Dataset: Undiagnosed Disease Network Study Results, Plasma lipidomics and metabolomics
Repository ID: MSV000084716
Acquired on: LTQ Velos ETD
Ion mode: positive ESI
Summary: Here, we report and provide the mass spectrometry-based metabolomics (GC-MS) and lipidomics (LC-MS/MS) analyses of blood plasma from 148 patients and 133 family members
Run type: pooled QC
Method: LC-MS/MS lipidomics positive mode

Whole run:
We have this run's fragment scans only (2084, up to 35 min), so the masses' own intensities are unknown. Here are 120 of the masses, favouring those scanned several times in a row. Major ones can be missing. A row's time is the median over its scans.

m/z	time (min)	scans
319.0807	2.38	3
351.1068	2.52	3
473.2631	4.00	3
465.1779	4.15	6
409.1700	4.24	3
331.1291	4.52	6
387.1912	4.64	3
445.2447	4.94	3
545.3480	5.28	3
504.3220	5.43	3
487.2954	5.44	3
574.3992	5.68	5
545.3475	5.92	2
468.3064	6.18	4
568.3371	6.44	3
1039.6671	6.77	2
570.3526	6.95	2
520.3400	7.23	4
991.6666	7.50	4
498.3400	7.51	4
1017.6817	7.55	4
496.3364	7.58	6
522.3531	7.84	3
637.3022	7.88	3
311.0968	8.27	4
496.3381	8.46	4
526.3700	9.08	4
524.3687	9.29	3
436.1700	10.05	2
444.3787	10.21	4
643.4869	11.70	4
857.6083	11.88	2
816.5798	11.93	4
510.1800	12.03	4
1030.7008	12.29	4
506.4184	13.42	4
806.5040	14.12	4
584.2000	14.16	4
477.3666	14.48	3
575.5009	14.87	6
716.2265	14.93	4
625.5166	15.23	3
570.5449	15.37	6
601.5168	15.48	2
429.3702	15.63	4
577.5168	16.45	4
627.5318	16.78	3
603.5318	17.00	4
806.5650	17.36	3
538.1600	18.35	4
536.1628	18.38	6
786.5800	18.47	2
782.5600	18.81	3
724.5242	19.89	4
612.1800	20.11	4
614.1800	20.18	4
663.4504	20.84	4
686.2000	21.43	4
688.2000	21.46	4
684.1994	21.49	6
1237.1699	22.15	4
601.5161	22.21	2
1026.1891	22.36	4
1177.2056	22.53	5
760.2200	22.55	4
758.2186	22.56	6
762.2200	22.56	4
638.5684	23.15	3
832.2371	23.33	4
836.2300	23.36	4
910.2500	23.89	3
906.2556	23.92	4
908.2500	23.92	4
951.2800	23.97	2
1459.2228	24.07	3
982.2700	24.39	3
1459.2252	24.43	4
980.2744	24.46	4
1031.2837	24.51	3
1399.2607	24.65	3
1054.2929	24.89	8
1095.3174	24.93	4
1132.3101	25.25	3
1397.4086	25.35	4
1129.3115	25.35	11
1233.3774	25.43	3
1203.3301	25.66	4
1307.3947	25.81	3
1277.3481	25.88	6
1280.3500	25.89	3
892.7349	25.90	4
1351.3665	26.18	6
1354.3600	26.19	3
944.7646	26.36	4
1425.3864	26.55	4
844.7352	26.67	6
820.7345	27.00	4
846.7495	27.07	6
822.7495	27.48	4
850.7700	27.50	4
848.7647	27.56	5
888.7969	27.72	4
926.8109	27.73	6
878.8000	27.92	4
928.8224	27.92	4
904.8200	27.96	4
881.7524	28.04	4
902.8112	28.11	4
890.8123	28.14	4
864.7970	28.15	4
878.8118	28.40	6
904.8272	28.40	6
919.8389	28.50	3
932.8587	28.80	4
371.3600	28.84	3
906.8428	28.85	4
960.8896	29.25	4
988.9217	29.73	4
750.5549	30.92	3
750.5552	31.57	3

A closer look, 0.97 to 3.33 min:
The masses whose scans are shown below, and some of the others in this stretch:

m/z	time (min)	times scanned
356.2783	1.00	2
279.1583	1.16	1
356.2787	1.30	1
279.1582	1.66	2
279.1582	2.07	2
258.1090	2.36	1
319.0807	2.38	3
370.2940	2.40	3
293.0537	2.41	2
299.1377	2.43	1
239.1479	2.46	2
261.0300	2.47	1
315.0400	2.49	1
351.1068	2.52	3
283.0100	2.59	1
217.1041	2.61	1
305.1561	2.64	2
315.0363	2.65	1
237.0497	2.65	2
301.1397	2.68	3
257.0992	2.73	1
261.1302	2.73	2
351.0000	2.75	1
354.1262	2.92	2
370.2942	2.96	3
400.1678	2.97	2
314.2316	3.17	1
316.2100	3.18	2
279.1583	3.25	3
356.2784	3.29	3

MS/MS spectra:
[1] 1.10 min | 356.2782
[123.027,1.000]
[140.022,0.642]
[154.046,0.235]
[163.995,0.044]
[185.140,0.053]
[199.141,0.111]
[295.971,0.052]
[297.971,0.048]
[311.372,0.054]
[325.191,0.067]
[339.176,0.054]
Tentative composition C20H38NO4+. This scan alone may not settle the call. Much of the strong signal is not assigned to this ion.

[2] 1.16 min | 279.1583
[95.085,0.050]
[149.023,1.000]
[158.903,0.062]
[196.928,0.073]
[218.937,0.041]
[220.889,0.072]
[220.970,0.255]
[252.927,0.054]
Likely formula C16H22O4 ([M+H]+, ion C16H23O4+). Confidence 0.93. Likely class: Benzene and substituted derivatives.

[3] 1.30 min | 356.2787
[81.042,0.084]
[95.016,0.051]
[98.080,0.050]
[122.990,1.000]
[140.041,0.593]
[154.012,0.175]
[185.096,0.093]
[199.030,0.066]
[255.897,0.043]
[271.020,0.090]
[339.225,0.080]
Tentative composition C20H38NO4+. This scan alone may not settle the call. Much of the strong signal is not assigned to this ion.

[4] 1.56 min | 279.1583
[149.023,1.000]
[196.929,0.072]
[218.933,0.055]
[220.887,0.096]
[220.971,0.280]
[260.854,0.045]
Likely formula C16H22O4 ([M+H]+, ion C16H23O4+). Confidence 0.77. Likely class: Benzene and substituted derivatives. This scan alone may not settle the call.
Ranked candidates for C16H22O4 [M+H]+:
23% Diisobutyl phthalate, CC(C)COC(=O)c1ccccc1C(=O)OCC(C)C
6% Octyl hydrogen phthalate, CCCCCCCCOC(=O)c1ccccc1C(=O)O
5% Dibutyl phthalate, CCCCOC(=O)c1ccccc1C(=O)OCCCC
66% not listed

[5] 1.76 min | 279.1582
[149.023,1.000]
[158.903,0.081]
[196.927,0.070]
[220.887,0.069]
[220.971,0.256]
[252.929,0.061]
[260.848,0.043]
Likely formula C16H22O4 ([M+H]+, ion C16H23O4+). Confidence 0.94. Likely class: Benzene and substituted derivatives.

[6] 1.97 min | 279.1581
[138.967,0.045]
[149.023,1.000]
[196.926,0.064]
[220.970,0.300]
Likely formula C16H22O4 ([M+H]+, ion C16H23O4+). Confidence 0.94. Likely class: Benzene and substituted derivatives.

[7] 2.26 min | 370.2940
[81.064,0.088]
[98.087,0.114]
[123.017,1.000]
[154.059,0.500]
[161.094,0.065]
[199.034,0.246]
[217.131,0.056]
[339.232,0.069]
Tentative composition C21H40NO4+. This scan alone may not settle the call. Much of the strong signal is not assigned to this ion.

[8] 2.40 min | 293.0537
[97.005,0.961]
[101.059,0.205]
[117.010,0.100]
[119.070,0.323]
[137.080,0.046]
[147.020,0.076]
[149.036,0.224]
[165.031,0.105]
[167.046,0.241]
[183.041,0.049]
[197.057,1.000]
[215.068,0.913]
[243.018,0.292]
Likely inorganic or metal-containing ion. This scan alone may not settle the call. Confidence 0.78.

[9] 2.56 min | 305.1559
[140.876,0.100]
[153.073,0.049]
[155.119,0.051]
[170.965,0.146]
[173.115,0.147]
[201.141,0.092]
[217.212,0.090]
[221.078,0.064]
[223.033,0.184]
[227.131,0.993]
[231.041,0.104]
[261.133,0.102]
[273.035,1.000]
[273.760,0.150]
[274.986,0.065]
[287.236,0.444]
Mass differences fit C5H8O4 to 173.115. Tentative composition C12H26NaO7+. Another ion of the same compound would help confirm this. Much of the strong signal is not assigned to this ion.

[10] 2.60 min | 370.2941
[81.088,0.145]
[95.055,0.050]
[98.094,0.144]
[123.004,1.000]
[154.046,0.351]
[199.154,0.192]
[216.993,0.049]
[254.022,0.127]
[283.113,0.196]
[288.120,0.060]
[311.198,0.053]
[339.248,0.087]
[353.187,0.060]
Tentative composition C21H40NO4+. This scan alone may not settle the call. Much of the strong signal is not assigned to this ion.

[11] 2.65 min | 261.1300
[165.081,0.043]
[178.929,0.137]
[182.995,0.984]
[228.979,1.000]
Ion formula C10H22NaO6+; adduct and structure open. Another ion of the same compound would help confirm this. Much of the strong signal is not assigned to this ion.

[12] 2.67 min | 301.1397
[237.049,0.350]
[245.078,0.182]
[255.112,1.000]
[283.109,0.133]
Mass differences fit C4H8 to 245.078. Tentative composition C16H22NaO4+.

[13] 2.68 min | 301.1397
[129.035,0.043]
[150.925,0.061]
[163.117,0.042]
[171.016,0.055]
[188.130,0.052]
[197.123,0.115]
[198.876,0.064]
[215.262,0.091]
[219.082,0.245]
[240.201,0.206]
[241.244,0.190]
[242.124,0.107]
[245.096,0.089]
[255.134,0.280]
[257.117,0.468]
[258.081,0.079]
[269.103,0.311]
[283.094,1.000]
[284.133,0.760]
Mass differences fit CH2O2 to 255.134. Tentative composition C16H22NaO4+. Much of the strong signal is not assigned to this ion.

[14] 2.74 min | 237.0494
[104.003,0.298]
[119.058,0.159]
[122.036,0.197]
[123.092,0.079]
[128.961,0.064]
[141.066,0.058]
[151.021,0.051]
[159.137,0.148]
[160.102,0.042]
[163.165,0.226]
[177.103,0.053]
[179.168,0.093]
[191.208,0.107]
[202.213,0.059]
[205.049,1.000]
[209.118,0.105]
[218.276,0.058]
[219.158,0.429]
Low-mass fragments fit 141.066 C6H9N2O2+. No confident formula. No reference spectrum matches.

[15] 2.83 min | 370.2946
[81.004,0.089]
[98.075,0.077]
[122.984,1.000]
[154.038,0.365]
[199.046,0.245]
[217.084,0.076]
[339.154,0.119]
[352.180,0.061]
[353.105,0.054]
Tentative composition C21H40NO4+. This scan alone may not settle the call. Much of the strong signal is not assigned to this ion.

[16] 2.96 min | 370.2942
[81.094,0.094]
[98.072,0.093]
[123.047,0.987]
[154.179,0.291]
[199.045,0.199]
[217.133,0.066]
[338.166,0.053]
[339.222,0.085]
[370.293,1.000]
Tentative composition C21H40NO4+. This scan alone may not settle the call. Much of the strong signal is not assigned to this ion.

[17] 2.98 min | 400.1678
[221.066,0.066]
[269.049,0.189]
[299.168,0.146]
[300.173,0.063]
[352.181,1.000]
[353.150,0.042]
Tentative composition C21H26N3O3S+. This scan alone may not settle the call.

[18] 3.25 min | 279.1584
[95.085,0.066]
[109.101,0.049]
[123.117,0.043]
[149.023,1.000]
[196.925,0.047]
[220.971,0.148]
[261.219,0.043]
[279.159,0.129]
Likely formula C16H22O4 ([M+H]+, ion C16H23O4+). Confidence 0.93. Likely class: Benzene and substituted derivatives.

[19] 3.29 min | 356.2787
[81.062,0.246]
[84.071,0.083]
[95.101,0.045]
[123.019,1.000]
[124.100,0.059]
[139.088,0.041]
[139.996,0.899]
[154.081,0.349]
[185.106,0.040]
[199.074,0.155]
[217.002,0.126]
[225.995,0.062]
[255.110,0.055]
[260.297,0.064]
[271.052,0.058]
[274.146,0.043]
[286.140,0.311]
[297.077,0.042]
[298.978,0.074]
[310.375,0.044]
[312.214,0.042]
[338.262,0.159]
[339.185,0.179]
Tentative composition C20H38NO4+. This scan alone may not settle the call. Much of the strong signal is not assigned to this ion.

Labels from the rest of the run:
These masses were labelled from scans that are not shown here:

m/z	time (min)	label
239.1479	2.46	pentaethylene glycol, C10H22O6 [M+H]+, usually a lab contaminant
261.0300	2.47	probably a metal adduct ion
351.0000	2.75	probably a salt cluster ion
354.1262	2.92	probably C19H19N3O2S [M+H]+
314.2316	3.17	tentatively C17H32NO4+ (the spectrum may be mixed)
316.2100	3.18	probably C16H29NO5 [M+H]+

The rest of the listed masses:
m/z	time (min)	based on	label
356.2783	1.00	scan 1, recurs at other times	tentatively C20H38NO4+ (the spectrum may be mixed) (perhaps background, or a peak's tail)
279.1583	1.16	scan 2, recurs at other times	probably C16H22O4 [M+H]+ (perhaps background, or a peak's tail)
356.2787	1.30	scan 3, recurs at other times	tentatively C20H38NO4+ (the spectrum may be mixed) (perhaps background, or a peak's tail)
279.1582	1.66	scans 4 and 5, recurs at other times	probably C16H22O4 [M+H]+ (perhaps background, or a peak's tail)
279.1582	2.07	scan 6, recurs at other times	probably C16H22O4 [M+H]+ (perhaps background, or a peak's tail)
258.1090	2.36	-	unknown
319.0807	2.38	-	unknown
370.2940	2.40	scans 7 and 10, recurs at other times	tentatively C21H40NO4+ (the spectrum may be mixed) (perhaps background, or a peak's tail)
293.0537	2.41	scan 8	probably an inorganic or metal-containing ion
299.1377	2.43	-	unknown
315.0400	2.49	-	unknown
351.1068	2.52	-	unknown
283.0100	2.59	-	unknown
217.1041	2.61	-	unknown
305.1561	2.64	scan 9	tentatively C12H26NaO7+ (the spectrum may be mixed)
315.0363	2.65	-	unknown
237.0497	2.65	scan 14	unknown
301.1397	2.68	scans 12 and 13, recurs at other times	tentatively C16H22NaO4+ (perhaps background, or a peak's tail)
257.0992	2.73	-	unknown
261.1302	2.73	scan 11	probably C10H22NaO6+ (the spectrum may be mixed)
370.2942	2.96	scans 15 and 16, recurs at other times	tentatively C21H40NO4+ (the spectrum may be mixed) (perhaps background, or a peak's tail)
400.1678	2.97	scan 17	tentatively C21H26N3O3S+
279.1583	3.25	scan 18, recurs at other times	probably C16H22O4 [M+H]+ (perhaps background, or a peak's tail)
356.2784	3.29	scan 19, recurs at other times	tentatively C20H38NO4+ (the spectrum may be mixed) (perhaps background, or a peak's tail)